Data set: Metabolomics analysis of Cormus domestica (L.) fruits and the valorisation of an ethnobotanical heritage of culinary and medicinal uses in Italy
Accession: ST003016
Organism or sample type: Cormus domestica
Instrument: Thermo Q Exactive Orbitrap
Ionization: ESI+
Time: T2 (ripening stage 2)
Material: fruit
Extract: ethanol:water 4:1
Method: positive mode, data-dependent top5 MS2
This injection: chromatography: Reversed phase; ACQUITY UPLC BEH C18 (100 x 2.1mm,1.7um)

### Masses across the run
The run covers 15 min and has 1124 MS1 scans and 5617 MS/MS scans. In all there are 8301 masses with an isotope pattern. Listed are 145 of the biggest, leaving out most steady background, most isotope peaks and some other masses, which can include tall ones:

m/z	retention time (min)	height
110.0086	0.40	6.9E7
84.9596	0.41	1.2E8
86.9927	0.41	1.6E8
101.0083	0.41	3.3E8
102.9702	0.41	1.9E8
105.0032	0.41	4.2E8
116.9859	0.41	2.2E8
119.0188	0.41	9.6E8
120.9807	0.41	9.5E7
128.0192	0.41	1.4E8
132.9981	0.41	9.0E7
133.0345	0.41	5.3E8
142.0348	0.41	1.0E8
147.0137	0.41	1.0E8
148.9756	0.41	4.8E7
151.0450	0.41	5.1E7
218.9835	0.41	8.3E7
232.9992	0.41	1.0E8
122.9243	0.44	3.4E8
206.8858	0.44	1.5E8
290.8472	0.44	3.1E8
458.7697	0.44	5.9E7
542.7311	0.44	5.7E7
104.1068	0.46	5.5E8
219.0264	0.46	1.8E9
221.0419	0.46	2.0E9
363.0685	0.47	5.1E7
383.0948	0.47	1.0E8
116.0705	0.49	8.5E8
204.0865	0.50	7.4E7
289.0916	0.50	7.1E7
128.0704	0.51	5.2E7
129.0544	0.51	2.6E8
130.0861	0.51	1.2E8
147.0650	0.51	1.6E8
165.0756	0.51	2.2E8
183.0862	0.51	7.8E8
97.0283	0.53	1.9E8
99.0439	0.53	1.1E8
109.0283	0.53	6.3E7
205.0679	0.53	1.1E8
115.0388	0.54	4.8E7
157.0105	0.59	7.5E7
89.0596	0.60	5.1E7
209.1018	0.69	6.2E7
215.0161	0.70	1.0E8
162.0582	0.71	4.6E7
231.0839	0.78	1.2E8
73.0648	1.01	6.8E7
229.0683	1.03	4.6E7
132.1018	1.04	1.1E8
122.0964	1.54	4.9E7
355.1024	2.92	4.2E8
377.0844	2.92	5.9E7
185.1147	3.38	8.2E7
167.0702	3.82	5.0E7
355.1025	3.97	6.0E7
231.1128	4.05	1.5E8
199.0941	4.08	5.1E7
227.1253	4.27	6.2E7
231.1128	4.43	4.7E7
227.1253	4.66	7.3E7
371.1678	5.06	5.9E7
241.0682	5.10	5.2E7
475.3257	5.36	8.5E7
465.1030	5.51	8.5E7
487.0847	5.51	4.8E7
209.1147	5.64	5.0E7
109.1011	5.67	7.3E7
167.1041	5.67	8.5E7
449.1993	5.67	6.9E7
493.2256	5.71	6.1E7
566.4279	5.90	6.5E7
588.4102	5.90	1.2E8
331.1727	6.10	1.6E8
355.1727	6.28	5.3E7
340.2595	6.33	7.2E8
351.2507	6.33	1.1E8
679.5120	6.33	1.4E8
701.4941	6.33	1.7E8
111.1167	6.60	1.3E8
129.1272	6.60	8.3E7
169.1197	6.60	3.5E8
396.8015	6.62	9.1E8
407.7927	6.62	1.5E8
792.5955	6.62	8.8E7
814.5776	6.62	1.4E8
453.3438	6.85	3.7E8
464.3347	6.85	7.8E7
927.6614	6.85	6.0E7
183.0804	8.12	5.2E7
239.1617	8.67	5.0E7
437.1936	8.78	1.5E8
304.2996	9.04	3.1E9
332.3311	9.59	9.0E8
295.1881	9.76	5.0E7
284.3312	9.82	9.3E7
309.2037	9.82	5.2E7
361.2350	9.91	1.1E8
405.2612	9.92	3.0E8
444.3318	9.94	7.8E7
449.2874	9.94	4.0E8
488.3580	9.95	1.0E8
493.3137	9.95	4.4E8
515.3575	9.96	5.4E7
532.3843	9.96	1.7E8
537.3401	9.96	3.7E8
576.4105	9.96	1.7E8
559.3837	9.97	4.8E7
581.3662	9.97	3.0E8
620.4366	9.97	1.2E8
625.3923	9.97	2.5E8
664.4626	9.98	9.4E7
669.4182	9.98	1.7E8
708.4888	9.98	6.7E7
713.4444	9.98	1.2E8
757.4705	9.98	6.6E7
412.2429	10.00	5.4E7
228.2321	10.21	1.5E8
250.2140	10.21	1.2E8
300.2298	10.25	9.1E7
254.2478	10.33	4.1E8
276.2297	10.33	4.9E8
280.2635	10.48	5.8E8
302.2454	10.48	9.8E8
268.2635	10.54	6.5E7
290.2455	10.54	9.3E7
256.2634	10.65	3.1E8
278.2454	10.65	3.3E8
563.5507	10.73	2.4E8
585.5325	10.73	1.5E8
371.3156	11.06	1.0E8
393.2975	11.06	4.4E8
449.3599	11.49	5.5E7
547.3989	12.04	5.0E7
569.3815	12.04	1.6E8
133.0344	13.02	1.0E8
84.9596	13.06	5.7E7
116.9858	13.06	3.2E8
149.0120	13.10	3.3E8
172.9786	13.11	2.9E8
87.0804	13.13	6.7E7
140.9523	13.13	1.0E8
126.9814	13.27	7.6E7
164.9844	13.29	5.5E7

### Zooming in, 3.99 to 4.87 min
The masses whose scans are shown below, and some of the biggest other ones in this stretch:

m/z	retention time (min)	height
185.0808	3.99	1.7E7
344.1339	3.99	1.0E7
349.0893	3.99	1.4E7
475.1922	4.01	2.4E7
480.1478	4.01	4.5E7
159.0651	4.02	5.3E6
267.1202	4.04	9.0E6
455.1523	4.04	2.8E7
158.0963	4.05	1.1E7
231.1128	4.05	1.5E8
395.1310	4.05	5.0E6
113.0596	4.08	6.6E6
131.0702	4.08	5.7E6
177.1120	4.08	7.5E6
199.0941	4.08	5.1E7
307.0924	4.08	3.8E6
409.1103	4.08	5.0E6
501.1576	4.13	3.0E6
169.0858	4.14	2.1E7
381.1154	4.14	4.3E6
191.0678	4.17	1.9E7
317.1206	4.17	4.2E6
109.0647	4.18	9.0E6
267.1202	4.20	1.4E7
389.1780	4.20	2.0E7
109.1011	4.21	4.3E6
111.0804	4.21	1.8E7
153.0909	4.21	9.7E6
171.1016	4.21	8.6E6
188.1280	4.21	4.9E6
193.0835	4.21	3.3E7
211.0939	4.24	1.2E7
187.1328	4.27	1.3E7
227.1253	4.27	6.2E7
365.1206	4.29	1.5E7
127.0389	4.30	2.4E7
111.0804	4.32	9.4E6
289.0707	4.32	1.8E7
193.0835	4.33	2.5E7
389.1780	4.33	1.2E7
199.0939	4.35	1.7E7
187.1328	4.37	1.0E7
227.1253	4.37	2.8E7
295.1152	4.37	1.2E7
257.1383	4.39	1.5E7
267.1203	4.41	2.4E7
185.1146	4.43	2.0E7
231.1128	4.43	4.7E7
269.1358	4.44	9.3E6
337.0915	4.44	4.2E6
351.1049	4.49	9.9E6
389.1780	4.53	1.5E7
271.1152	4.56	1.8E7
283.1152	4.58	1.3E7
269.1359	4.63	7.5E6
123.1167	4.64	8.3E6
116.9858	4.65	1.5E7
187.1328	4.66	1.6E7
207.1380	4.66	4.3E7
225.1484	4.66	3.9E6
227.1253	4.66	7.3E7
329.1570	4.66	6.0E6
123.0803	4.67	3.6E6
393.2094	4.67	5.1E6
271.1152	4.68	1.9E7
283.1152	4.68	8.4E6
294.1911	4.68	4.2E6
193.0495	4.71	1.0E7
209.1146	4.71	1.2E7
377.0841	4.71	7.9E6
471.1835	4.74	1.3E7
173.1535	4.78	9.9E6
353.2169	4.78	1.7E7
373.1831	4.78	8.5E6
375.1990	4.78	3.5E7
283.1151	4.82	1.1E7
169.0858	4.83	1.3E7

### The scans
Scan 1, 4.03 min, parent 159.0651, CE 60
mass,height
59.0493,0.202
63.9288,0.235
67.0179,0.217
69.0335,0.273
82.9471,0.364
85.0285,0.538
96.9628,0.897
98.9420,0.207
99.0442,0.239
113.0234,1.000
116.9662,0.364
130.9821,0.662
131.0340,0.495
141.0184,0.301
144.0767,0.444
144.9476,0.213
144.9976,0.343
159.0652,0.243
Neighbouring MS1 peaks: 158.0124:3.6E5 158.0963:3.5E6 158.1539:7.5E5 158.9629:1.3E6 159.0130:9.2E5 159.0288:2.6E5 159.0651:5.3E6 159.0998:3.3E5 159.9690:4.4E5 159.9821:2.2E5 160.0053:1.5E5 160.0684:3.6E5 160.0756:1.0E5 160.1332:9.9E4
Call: Ion formula probably C7H11O4+.

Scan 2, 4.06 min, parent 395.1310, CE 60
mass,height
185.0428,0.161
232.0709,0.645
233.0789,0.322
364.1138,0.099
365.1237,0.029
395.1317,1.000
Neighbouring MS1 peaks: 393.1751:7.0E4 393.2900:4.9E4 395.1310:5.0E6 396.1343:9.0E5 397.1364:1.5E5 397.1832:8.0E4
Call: Neutral formula C17H24O9 ([M+Na]+); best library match Syringin, SMILES COc1cc(C=CCO)cc(OC)c1OC1OC(CO)C(O)C(O)C1O. A positional isomer or stereoisomer could give the same spectrum. Compound class: Organic oxygen compounds / Organooxygen compounds.
Peaks: 185.0428 C6H10NaO5+; 232.0709 C11H13NaO4+•; 233.0789 C11H14NaO4+ (C6H10O5 lost); 364.1138 C16H21NaO8+•; 395.1317 C17H24NaO9+ (precursor)

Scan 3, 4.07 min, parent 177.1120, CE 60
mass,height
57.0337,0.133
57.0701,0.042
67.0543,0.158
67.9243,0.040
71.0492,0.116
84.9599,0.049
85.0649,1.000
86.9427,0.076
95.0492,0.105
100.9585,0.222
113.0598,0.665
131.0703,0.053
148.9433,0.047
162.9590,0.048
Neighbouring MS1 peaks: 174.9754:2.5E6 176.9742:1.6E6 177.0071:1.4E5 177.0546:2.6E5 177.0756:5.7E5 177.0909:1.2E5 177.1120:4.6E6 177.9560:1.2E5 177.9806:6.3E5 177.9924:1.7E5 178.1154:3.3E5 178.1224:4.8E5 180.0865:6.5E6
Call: Composition C8H17O4+; not identified further.
Peaks: 57.0337 C3H5O+ (C5H12O3 lost); 57.0701 C4H9+ (C4H8O4 lost); 67.0543 C5H7+; 71.0492 C4H7O+ (C4H10O3 lost); 85.0649 C5H9O+ (C3H8O3 lost); 95.0492 C6H7O+; 113.0598 C6H9O2+; 131.0703 C6H11O3+ (C2H6O lost)

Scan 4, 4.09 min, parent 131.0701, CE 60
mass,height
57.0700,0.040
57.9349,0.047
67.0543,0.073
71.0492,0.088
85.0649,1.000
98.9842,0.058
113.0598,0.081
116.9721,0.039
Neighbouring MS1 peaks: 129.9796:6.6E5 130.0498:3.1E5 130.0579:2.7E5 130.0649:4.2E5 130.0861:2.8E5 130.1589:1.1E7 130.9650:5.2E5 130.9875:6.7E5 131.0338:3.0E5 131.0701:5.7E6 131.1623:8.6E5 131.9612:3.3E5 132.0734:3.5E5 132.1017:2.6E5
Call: Likely formula C6H10O3 ([M+H]+, ion C6H11O3+).
Peaks: 67.0543 C5H7+ (CH2O2 + H2O lost); 71.0492 C4H7O+ (C2H4O2 lost); 85.0649 C5H9O+ (CH2O2 lost); 113.0598 C6H9O2+ (H2O lost)

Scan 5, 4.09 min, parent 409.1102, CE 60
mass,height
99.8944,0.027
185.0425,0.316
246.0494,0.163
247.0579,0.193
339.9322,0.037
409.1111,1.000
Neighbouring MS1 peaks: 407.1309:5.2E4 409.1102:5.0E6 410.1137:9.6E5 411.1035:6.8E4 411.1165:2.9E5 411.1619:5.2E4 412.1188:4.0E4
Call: Likely formula C17H22O10 ([M+Na]+, ion C17H22NaO10+). Likely class: Organooxygen compounds.
Peaks: 185.0425 C6H10NaO5+; 246.0494 C11H11NaO5+•; 247.0579 C11H12NaO5+ (C6H10O5 lost); 409.1111 C17H22NaO10+ (precursor)
Chance of each structure for C17H22O10 [M+Na]+: Sinapic acid O-glucoside, COc1cc(C=CC(=O)O)cc(OC)c1OC1OC(CO)C(O)C(O)C1O: 0.48; Sinapoylhexoside, COc1cc(C=CC(=O)OC2OC(CO)C(O)C(O)C2O)cc(OC)c1O: 0.03; not listed: 0.49

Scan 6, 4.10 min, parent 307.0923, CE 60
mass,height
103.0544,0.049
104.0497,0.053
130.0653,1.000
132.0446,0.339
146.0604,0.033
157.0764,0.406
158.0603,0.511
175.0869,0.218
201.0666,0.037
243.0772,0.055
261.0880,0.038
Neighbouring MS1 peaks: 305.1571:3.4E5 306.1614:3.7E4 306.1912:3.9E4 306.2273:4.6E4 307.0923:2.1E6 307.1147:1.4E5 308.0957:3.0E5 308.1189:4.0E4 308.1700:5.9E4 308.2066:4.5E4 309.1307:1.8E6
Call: Likely formula C14H14N2O6 ([M+H]+, ion C14H15N2O6+).
Peaks: 103.0544 C8H7+; 104.0497 C7H6N+; 130.0653 C9H8N+ (C5H7NO6 lost); 132.0446 C8H6NO+ (C6H9NO5 lost); 157.0764 C10H9N2+ (C4H6O6 lost); 158.0603 C10H8NO+ (C4H7NO5 lost); 175.0869 C10H11N2O+ (C4H4O5 lost); 243.0772 C13H11N2O3+ (CH2O2 + H2O lost)
Chance of each structure for C14H14N2O6 [M+H]+: O=C(O)CC(=O)NC(CC1C(=O)Nc2ccccc21)C(=O)O (in silico): 0.15; not listed: 0.85

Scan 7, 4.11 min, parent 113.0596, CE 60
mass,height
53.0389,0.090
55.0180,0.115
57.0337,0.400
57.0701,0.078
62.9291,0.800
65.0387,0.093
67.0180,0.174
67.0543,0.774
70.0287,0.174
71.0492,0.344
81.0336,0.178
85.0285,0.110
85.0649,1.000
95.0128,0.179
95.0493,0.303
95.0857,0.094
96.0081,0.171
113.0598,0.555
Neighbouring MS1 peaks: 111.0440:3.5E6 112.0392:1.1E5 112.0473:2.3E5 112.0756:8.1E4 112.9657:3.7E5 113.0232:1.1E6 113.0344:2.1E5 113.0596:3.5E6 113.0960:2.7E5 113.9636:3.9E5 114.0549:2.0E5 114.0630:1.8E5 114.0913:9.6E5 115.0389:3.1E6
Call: Composition C6H9O2+; not identified further.
Peaks: 53.0389 C4H5+ (C2H4O2 lost); 55.0180 C3H3O+ (C3H6O lost); 57.0337 C3H5O+ (C3H4O lost); 57.0701 C4H9+ (C2O2 lost); 65.0387 C5H5+ (CH4O2 lost); 67.0180 C4H3O+ (C2H6O lost); 67.0543 C5H7+ (CH2O2 lost); 71.0492 C4H7O+ (C2H2O lost); 81.0336 C5H5O+ (CH4O lost); 85.0285 C4H5O2+ (C2H4 lost); 85.0649 C5H9O+ (CO lost); 95.0493 C6H7O+ (H2O lost); 113.0598 C6H9O2+ (precursor)

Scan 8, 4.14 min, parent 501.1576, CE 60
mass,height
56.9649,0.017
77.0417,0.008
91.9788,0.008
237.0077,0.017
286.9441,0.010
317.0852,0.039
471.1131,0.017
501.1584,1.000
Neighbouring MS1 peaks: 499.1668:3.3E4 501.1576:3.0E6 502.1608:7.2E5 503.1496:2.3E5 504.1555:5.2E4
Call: Ion formula probably C20H30NaO13+.

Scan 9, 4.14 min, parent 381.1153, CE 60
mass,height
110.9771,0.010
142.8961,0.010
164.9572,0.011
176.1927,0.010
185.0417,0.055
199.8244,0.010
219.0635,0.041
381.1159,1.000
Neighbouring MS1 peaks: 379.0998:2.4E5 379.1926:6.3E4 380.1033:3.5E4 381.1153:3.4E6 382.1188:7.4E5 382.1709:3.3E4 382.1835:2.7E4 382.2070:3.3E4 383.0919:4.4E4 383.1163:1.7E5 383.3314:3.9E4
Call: Ion formula probably C16H22NaO9+.
Peaks: 185.0417 C6H10NaO5+ (C10H12O4 lost); 219.0635 C10H12NaO4+ (C6H10O5 lost); 381.1159 C16H22NaO9+ (precursor)
Chance of each structure for C16H22O9 [M+Na]+: COc1cc(CCC(=O)O)ccc1OC1OC(CO)C(O)C(O)C1O: 0.09; sweroside, C=CC1C(OC2OC(CO)C(O)C(O)C2O)OC=C2C(=O)OCCC21: 0.04; not listed: 0.87

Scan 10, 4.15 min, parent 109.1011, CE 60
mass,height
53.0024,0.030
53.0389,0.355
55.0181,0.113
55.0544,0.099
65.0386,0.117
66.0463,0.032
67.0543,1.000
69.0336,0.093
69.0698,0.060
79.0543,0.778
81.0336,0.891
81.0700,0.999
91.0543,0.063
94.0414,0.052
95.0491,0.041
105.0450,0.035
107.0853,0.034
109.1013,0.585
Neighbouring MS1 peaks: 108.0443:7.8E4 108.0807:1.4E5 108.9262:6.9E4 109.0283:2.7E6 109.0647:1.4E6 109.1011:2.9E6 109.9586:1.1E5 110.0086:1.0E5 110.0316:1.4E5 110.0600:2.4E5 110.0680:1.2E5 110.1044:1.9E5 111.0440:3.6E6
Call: Composition C8H13+; not identified further.
Peaks: 53.0389 C4H5+ (C4H8 lost); 55.0544 C4H7+ (C4H6 lost); 65.0386 C5H5+ (C3H8 lost); 67.0543 C5H7+ (C3H6 lost); 69.0698 C5H9+ (C3H4 lost); 79.0543 C6H7+ (C2H6 lost); 81.0700 C6H9+ (C2H4 lost); 109.1013 C8H13+ (precursor)

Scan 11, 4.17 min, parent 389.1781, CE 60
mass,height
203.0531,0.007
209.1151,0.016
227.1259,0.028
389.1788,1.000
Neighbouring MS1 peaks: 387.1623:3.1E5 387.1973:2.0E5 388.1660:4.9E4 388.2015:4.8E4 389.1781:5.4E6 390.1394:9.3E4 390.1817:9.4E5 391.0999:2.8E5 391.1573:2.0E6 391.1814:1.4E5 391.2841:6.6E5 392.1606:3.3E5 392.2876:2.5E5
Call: Likely formula C16H30O9 ([M+Na]+, ion C16H30NaO9+).
Peaks: 203.0531 C6H12NaO6+ (C10H18O3 lost); 209.1151 C10H18NaO3+ (C6H12O6 lost); 227.1259 C10H20NaO4+ (C6H10O5 lost); 389.1788 C16H30NaO9+ (precursor)

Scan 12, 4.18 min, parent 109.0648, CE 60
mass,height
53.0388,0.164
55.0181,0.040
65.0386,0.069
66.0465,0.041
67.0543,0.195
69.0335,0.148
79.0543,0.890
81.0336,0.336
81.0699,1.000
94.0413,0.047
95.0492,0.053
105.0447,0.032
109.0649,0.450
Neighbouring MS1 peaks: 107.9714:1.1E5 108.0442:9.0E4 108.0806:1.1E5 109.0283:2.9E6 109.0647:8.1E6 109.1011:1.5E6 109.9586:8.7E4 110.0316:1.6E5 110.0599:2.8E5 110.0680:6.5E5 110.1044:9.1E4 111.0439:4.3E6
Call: Composition C7H9O+; not identified further.
Peaks: 53.0388 C4H5+ (C3H4O lost); 55.0181 C3H3O+ (C4H6 lost); 65.0386 C5H5+ (C2H4O lost); 67.0543 C5H7+ (C2H2O lost); 69.0335 C4H5O+ (C3H4 lost); 79.0543 C6H7+ (CH2O lost); 81.0336 C5H5O+ (C2H4 lost); 81.0699 C6H9+ (CO lost); 95.0492 C6H7O+ (CH2 lost); 109.0649 C7H9O+ (precursor)

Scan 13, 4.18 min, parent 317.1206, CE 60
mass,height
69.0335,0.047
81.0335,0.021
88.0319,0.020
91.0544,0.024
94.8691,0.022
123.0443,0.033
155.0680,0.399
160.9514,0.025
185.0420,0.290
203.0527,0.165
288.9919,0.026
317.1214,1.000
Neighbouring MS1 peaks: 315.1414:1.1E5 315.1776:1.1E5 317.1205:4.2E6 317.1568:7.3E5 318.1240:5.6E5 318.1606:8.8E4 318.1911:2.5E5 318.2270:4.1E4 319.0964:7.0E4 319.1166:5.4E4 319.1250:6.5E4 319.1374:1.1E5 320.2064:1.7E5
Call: Likely formula C12H22O8 ([M+Na]+, ion C12H22NaO8+).
Peaks: 69.0335 C4H5O+; 81.0335 C5H5O+; 91.0544 C7H7+; 123.0443 C7H7O2+; 155.0680 C6H12NaO3+ (C6H10O5 lost); 185.0420 C6H10NaO5+ (C6H12O3 lost); 203.0527 C6H12NaO6+ (C6H10O2 lost); 317.1214 C12H22NaO8+ (precursor)

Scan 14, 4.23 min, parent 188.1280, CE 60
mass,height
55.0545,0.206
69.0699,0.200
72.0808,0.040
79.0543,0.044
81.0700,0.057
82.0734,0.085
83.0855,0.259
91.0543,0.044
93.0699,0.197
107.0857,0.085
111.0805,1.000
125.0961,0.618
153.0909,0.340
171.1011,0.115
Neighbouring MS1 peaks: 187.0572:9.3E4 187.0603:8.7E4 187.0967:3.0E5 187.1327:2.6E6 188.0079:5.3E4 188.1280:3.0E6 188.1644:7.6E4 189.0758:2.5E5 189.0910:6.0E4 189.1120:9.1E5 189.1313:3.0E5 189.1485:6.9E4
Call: Composition C9H18NO3+; not identified further. Likely class: Lactones.
Peaks: 55.0545 C4H7+ (C5H11NO3 lost); 69.0699 C5H9+ (C4H9NO3 lost); 79.0543 C6H7+; 81.0700 C6H9+ (C3H9NO3 lost); 83.0855 C6H11+ (C3H7NO3 lost); 91.0543 C7H7+; 93.0699 C7H9+; 107.0857 C8H11+; 111.0805 C7H11O+ (C2H7NO2 lost); 125.0961 C8H13O+ (CH5NO2 lost); 153.0909 C9H13O2+ (H2O + NH3 lost); 171.1011 C9H15O3+ (NH3 lost)

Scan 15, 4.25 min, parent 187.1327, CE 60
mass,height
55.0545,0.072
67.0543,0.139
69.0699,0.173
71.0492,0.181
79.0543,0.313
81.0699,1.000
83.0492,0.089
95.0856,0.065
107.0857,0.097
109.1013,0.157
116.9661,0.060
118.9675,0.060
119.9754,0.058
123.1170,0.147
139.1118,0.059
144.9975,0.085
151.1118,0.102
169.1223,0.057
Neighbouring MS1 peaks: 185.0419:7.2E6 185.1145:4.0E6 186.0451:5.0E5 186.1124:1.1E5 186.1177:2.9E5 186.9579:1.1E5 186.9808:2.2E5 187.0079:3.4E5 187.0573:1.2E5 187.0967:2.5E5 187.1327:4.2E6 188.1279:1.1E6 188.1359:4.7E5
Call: Composition C10H19O3+; not identified further. Possibly formed in the source.
Peaks: 55.0545 C4H7+ (C6H12O3 lost); 67.0543 C5H7+ (C5H12O3 lost); 69.0699 C5H9+ (C5H10O3 lost); 71.0492 C4H7O+ (C6H12O2 lost); 79.0543 C6H7+; 81.0699 C6H9+ (C4H10O3 lost); 83.0492 C5H7O+ (C5H12O2 lost); 95.0856 C7H11+ (C3H8O3 lost); 107.0857 C8H11+; 109.1013 C8H13+ (C2H6O3 lost); 123.1170 C9H15+ (CH2O2 + H2O lost); 139.1118 C9H15O+ (CH4O2 lost); 151.1118 C10H15O+ (2 H2O lost); 169.1223 C10H17O2+ (H2O lost)

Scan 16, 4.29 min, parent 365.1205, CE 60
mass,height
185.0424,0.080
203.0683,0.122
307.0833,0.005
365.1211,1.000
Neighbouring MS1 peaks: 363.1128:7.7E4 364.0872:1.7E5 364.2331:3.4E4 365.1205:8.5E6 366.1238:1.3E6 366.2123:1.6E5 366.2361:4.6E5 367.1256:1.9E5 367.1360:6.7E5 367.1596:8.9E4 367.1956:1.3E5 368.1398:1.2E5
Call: Composition C16H22NaO8+; not identified further.
Peaks: 185.0424 C6H10NaO5+ (C10H12O3 lost); 203.0683 C10H12NaO3+ (C6H10O5 lost); 365.1211 C16H22NaO8+ (precursor)
Chance of each structure for C16H22O8 [M+Na]+: Myzodendrone, CC(=O)CCc1ccc(O)c(OC2OC(CO)C(O)C(O)C2O)c1: 0.12; COC(=O)CCc1ccc(OC2OC(CO)C(O)C(O)C2O)cc1: 0.03; not listed: 0.85

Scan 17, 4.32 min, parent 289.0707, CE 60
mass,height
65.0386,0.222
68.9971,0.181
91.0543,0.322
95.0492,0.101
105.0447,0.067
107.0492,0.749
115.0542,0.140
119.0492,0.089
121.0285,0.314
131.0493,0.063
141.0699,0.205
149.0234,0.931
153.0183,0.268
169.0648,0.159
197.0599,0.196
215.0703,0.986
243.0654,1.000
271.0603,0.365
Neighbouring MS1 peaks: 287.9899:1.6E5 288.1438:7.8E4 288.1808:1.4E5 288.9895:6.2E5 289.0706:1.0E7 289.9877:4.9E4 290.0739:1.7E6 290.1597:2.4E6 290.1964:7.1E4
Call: Tentative: Dihydrokaempferol (C15H12O6, [M+H]+), c1(O)ccc(C2Oc3cc(O)cc(O)c3C(=O)C2O)cc1, or a close isomer. Alternative with the same formula: Maesopsin (O=C1c2c(O)cc(O)cc2OC1(O)Cc1ccc(O)cc1). (Phenylpropanoids and polyketides / Flavonoids).
Peaks: 65.0386 C5H5+; 68.9971 C3HO2+; 91.0543 C7H7+ (C8H6O6 lost); 107.0492 C7H7O+ (C8H6O5 lost); 115.0542 C9H7+ (C6H6O6 lost); 119.0492 C8H7O+ (C7H6O5 lost); 121.0285 C7H5O2+ (C8H8O4 lost); 131.0493 C9H7O+ (C6H6O5 lost); 141.0699 C11H9+ (C4H4O6 lost); 149.0234 C8H5O3+ (C7H8O3 lost); 153.0183 C7H5O4+ (C8H8O2 lost); 169.0648 C12H9O+ (C3H4O5 lost); 197.0599 C13H9O2+ (C2H4O4 lost); 215.0703 C13H11O3+ (C2H2O3 lost); 243.0654 C14H11O4+ (CH2O2 lost); 271.0603 C15H11O5+ (H2O lost)

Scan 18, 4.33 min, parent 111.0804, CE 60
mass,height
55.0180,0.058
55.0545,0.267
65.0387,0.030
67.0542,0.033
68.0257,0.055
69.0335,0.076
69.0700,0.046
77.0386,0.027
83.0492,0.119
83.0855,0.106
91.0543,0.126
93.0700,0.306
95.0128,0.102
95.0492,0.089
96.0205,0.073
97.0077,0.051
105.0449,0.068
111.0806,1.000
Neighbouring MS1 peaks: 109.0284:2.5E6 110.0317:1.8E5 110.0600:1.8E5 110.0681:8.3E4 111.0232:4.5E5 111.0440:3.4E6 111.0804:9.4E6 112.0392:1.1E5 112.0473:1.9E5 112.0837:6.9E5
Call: Composition C7H11O+; not identified further. Possibly formed in the source.
Peaks: 55.0180 C3H3O+ (C4H8 lost); 55.0545 C4H7+ (C3H4O lost); 65.0387 C5H5+ (C2H6O lost); 67.0542 C5H7+ (C2H4O lost); 69.0335 C4H5O+ (C3H6 lost); 69.0700 C5H9+ (C2H2O lost); 77.0386 C6H5+; 83.0492 C5H7O+ (C2H4 lost); 83.0855 C6H11+ (CO lost); 93.0700 C7H9+ (H2O lost); 95.0492 C6H7O+ (CH4 lost); 111.0806 C7H11O+ (precursor)

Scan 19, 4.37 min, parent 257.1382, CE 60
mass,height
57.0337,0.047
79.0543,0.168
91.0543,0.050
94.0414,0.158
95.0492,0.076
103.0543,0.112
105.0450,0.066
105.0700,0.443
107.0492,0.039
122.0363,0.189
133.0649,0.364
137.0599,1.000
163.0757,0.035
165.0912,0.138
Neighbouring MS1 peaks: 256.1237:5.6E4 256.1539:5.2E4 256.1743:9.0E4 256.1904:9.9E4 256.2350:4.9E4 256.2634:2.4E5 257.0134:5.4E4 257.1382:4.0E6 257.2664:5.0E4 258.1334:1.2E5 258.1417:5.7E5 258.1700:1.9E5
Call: Likely formula C13H20O5 ([M+H]+, ion C13H21O5+).
Peaks: 57.0337 C3H5O+; 79.0543 C6H7+ (C7H14O5 lost); 91.0543 C7H7+ (C6H14O5 lost); 94.0414 C6H6O+•; 95.0492 C6H7O+ (C7H14O4 lost); 103.0543 C8H7+; 105.0700 C8H9+ (C5H12O5 lost); 122.0363 C7H6O2+•; 133.0649 C9H9O+; 137.0599 C8H9O2+ (C5H12O3 lost); 165.0912 C10H13O2+ (C3H8O3 lost)
Chance of each structure for C13H20O5 [M+H]+: 2-[4-(3-Hydroxypropyl)-2-methoxyphenoxy]-1,3-propanediol, COc1cc(CCCO)ccc1OC(CO)CO: 0.50; not listed: 0.50

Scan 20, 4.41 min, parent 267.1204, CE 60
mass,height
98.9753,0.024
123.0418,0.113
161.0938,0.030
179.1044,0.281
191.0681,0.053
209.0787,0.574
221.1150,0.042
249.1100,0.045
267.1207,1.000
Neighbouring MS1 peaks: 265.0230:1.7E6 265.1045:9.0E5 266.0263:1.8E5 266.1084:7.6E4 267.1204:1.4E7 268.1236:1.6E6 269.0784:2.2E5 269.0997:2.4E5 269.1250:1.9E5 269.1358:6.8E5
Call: Likely formula C12H20O5 ([M+Na]+, ion C12H20NaO5+).
Peaks: 123.0418 C5H8NaO2+ (C7H12O3 lost); 161.0938 C9H14NaO+ (C3H6O4 lost); 179.1044 C9H16NaO2+ (C3H4O3 lost); 191.0681 C9H12NaO3+ (C3H8O2 lost); 209.0787 C9H14NaO4+ (C3H6O lost); 221.1150 C11H18NaO3+ (CH2O2 lost); 249.1100 C12H18NaO4+ (H2O lost); 267.1207 C12H20NaO5+ (precursor)

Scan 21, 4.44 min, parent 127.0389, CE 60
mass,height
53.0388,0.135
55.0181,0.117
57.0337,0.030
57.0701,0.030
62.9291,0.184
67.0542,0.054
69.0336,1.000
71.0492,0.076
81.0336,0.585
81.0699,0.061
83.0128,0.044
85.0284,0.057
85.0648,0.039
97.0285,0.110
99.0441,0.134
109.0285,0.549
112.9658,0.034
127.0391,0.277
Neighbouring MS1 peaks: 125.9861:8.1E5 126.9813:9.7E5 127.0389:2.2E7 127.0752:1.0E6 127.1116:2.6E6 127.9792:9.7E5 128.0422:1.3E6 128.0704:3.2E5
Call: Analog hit: Monomethyl glutaric acid | COC(=O)CCCC(=O)O | [M+H-H2O]+ | delta -2.0157 | -H2. 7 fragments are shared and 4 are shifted. Ion formula C6H7O3+. The formula is firmer than the structure.
Peaks: 53.0388 C4H5+ (C2H2O3 lost); 55.0181 C3H3O+ (C3H4O2 lost); 57.0337 C3H5O+ (C3H2O2 lost); 69.0336 C4H5O+ (C2H2O2 lost); 71.0492 C4H7O+ (C2O2 lost); 81.0336 C5H5O+ (CH2O2 lost); 83.0128 C4H3O2+ (C2H4O lost); 85.0284 C4H5O2+ (C2H2O lost); 97.0285 C5H5O2+ (CH2O lost); 99.0441 C5H7O2+ (CO lost); 109.0285 C6H5O2+ (H2O lost); 127.0391 C6H7O3+ (precursor)

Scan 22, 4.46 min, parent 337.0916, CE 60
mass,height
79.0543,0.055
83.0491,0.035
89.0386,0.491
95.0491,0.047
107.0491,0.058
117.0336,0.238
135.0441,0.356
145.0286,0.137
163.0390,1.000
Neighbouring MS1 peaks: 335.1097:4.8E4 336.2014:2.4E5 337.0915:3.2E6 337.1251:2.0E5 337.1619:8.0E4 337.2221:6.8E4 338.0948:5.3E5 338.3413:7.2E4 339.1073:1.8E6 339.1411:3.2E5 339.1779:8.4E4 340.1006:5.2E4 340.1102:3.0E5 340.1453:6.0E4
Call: Composition C16H17O8+; not identified further. Likely class: Cinnamic acids and derivatives.
Peaks: 79.0543 C6H7+; 89.0386 C7H5+; 95.0491 C6H7O+; 107.0491 C7H7O+; 117.0336 C8H5O+; 135.0441 C8H7O2+; 145.0286 C9H5O2+ (C7H12O6 lost); 163.0390 C9H7O3+ (C7H10O5 lost)

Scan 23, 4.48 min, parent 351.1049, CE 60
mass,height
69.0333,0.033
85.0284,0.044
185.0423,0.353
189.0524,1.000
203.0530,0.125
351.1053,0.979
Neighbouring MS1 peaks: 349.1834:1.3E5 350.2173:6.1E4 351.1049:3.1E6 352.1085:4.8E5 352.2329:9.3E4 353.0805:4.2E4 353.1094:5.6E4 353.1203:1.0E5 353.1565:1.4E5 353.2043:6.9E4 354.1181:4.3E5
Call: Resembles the [M+Na]+ spectrum of 3-[4-methoxy-2-[(2S,3R,4S,5S,6R)-3,4,5-trihydroxy-6-(hydroxymethyl)oxan-2-yl]oxyphenyl]prop-2-enoic acid (COc1ccc(C=CC(=O)O)c(OC2OC(CO)C(O)C(O)C2O)c1, m/z 379.1000); the precursor differs by -CO. 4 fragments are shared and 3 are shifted. Likely C15H20O8, observed as [M+Na]+. The scaffold is a hypothesis.
Peaks: 69.0333 C4H5O+; 85.0284 C4H5O2+; 185.0423 C6H10NaO5+ (C9H10O3 lost); 189.0524 C9H10NaO3+ (C6H10O5 lost); 203.0530 C6H12NaO6+ (C9H8O2 lost); 351.1053 C15H20NaO8+ (precursor)

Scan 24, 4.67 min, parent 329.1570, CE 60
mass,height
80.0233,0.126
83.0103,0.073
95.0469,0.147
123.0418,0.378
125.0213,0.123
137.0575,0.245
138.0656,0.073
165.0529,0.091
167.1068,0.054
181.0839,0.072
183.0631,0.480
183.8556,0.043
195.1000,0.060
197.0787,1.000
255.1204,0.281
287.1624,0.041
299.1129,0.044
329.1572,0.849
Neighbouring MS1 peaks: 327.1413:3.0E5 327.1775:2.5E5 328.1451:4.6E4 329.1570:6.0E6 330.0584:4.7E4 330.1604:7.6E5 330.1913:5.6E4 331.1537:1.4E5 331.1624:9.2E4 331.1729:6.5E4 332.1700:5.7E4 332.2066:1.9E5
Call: Likely formula C14H26O7 ([M+Na]+, ion C14H26NaO7+).
Peaks: 83.0103 C2H4NaO2+; 95.0469 C4H8NaO+; 123.0418 C5H8NaO2+; 125.0213 C4H6NaO3+; 137.0575 C6H10NaO2+ (C8H16O5 lost); 165.0529 C7H10NaO3+ (C7H16O4 lost); 167.1068 C10H15O2+; 181.0839 C8H14NaO3+ (C6H12O4 lost); 183.0631 C7H12NaO4+ (C7H14O3 lost); 195.1000 C9H16NaO3+ (C5H10O4 lost); 197.0787 C8H14NaO4+ (C6H12O3 lost); 255.1204 C11H20NaO5+ (C3H6O2 lost); 329.1572 C14H26NaO7+ (precursor)

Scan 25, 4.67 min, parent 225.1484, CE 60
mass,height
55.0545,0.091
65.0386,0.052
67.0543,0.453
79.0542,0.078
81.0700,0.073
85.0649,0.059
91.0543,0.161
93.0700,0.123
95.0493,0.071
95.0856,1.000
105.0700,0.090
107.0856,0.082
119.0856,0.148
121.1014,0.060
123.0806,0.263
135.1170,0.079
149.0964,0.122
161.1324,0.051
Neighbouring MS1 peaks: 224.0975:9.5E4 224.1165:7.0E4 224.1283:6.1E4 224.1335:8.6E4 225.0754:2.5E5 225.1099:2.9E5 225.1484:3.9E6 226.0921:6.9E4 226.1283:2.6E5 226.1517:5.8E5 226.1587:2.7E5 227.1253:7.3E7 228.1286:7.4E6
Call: Likely formula C13H20O3 ([M+H]+, ion C13H21O3+).
Peaks: 55.0545 C4H7+ (C9H14O3 lost); 65.0386 C5H5+ (C8H16O3 lost); 67.0543 C5H7+ (C8H14O3 lost); 79.0542 C6H7+ (C7H14O3 lost); 81.0700 C6H9+ (C7H12O3 lost); 85.0649 C5H9O+ (C8H12O2 lost); 91.0543 C7H7+ (C6H14O3 lost); 93.0700 C7H9+ (C6H12O3 lost); 95.0493 C6H7O+ (C7H14O2 lost); 95.0856 C7H11+ (C6H10O3 lost); 105.0700 C8H9+ (C5H12O3 lost); 107.0856 C8H11+ (C5H10O3 lost); 119.0856 C9H11+ (C4H10O3 lost); 121.1014 C9H13+ (C4H8O3 lost); 123.0806 C8H11O+ (C5H10O2 lost); 135.1170 C10H15+ (C3H6O3 lost); 149.0964 C10H13O+ (C3H8O2 lost); 161.1324 C12H17+ (CH2O2 + H2O lost)

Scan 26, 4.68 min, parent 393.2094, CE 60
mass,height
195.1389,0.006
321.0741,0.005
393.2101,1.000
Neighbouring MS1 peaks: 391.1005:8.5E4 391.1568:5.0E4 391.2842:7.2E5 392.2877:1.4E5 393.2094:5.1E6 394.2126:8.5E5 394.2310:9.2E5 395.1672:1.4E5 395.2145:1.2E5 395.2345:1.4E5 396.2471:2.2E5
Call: Likely Octaethylene glycol, OCCOCCOCCOCCOCCOCCOCCOCCO (C16H34O9, [M+Na]+). Likely class: Organooxygen compounds. This ion alone may not settle the call.
Peaks: 195.1389 C12H19O2+; 393.2101 C16H34NaO9+ (precursor)

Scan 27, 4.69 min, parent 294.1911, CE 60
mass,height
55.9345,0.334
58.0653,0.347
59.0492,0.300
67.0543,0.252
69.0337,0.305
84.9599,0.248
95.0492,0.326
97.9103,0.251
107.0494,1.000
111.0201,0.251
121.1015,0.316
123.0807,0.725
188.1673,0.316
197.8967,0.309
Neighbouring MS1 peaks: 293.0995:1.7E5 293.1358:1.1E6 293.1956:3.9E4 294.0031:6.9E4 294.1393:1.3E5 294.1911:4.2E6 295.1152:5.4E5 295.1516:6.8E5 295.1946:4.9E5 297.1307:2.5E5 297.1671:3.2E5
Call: Ranked ion formulas (unconfirmed): C13H28NO6+ 0.62. Assuming C13H28NO6+: peaks explained: 123.0807 C8H11O+, 121.1015 C9H13+, 107.0494 C7H7O+, 95.0492 C6H7O+, 69.0337 C4H5O+, 67.0543 C5H7+, 59.0492 C3H7O+, 58.0653 C3H8N+.

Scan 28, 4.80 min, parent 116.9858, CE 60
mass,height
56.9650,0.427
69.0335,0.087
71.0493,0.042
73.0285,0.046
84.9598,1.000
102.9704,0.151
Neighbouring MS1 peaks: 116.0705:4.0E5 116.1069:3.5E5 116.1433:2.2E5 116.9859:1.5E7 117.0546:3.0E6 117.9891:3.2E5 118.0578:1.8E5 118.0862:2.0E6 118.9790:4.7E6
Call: Reads as inorganic or metal-containing ion.

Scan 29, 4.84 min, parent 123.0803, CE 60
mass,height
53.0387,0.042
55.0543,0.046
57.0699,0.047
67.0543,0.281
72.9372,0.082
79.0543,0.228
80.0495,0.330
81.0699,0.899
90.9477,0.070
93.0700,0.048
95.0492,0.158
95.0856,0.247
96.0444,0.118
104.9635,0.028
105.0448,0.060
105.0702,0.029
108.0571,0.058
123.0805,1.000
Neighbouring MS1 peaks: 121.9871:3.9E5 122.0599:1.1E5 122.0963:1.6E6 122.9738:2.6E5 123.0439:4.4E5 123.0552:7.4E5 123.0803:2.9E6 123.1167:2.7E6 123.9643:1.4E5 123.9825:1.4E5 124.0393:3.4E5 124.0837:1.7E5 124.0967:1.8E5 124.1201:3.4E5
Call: Likely formula C8H10O ([M+H]+, ion C8H11O+).
Peaks: 53.0387 C4H5+ (C4H6O lost); 55.0543 C4H7+ (C4H4O lost); 57.0699 C4H9+ (C4H2O lost); 67.0543 C5H7+ (C3H4O lost); 79.0543 C6H7+ (C2H4O lost); 81.0699 C6H9+ (C2H2O lost); 93.0700 C7H9+ (CH2O lost); 95.0492 C6H7O+ (C2H4 lost); 95.0856 C7H11+ (CO lost); 123.0805 C8H11O+ (precursor)
Chance of each structure for C8H10O [M+H]+: 4-Ethylphenol, CCc1ccc(O)cc1: 0.07; 1-Phenylethanol, CC(O)c1ccccc1: 0.07; 2-Ethylphenol, CCc1ccccc1O: 0.04; 2-Methylbenzyl alcohol, Cc1ccccc1CO: 0.03; not listed: 0.79

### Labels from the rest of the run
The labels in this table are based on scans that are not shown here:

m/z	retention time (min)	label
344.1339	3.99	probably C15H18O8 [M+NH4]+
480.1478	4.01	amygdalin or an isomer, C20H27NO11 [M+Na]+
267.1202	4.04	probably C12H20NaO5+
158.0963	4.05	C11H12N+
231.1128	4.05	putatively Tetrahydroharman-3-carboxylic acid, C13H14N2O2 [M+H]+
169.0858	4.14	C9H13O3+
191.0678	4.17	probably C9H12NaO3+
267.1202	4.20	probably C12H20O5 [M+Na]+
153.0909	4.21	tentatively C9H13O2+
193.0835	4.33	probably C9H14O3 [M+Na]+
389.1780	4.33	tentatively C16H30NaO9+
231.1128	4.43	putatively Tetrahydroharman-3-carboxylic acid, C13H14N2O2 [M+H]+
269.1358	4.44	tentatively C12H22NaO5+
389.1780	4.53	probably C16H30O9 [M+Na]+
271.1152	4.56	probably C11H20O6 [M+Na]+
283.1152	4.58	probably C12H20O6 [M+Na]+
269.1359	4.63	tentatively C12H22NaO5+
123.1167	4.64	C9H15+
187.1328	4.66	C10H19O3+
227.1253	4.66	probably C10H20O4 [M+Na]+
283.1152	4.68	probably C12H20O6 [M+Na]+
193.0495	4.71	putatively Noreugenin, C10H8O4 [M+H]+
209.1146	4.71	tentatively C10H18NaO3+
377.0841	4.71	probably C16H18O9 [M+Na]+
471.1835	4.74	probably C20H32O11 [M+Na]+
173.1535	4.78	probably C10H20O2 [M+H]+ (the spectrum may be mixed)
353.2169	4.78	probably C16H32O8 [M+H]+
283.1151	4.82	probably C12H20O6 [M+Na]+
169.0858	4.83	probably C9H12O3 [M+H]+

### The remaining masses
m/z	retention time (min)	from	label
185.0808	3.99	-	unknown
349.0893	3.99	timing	probably [M+Na]+ of the molecule that gives 344.1339 (C15H18O8)
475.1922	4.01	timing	probably [M+NH4]+ of the molecule that gives 480.1478 (amygdalin or an isomer)
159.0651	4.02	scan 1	tentatively C7H11O4+
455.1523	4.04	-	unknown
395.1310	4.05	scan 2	putatively Syringin or an isomer, C17H24O9 [M+Na]+
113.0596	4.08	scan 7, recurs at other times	C6H9O2+ (perhaps background, or a peak's tail)
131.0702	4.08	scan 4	probably C6H10O3 [M+H]+
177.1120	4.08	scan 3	C8H17O4+
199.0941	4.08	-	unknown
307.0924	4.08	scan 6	probably C14H14N2O6 [M+H]+
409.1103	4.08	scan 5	probably C17H22O10 [M+Na]+
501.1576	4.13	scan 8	tentatively C20H30NaO13+
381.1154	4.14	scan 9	tentatively C16H22NaO9+
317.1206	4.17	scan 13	probably C12H22O8 [M+Na]+
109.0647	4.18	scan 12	C7H9O+
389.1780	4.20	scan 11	probably C16H30O9 [M+Na]+
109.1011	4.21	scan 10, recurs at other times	C8H13+ (perhaps background, or a peak's tail)
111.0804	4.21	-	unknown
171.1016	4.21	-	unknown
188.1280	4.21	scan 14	C9H18NO3+
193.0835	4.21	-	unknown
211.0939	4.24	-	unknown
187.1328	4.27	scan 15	C10H19O3+
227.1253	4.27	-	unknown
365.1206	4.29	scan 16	C16H22NaO8+
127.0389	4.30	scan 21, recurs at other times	C6H7O3+ (perhaps background, or a peak's tail)
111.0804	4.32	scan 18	C7H11O+
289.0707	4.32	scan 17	tentatively Dihydrokaempferol or an isomer, C15H12O6 [M+H]+
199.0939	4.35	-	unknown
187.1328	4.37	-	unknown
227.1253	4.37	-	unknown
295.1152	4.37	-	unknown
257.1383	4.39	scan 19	probably C13H20O5 [M+H]+
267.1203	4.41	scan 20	probably C12H20O5 [M+Na]+
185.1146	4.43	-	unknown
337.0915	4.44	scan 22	C16H17O8+
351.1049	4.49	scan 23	probably C15H20O8 [M+Na]+
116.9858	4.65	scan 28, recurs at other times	probably an inorganic or metal-containing ion (perhaps background, or a peak's tail)
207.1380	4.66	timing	probably [M+H-H2O]+ of the molecule that gives 225.1484 (C13H20O3)
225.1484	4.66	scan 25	probably C13H20O3 [M+H]+
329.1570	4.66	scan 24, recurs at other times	probably C14H26O7 [M+Na]+ (perhaps background, or a peak's tail)
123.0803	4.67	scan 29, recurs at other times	probably C8H10O [M+H]+ (perhaps background, or a peak's tail)
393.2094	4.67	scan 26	likely Octaethylene glycol, C16H34O9 [M+Na]+, usually a lab contaminant
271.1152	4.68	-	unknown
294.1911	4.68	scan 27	unknown
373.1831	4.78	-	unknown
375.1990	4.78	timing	probably [M+Na]+ of the molecule that gives 353.2169 (C16H32O8)

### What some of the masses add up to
- At 3.99 min, 2 masses probably come from one molecule, C15H18O8: 344.1339 [M+NH4]+ and 349.0893 [M+Na]+.
- At 4.01 min, 2 masses probably come from one molecule, amygdalin or an isomer (C20H27NO11): 480.1478 [M+Na]+ and 475.1922 [M+NH4]+.
- At 4.66 min, 2 masses probably come from one molecule, C13H20O3: 225.1484 [M+H]+ and 207.1380 [M+H-H2O]+.
- At 4.78 min, 2 masses probably come from one molecule, C16H32O8: 353.2169 [M+H]+ and 375.1990 [M+Na]+.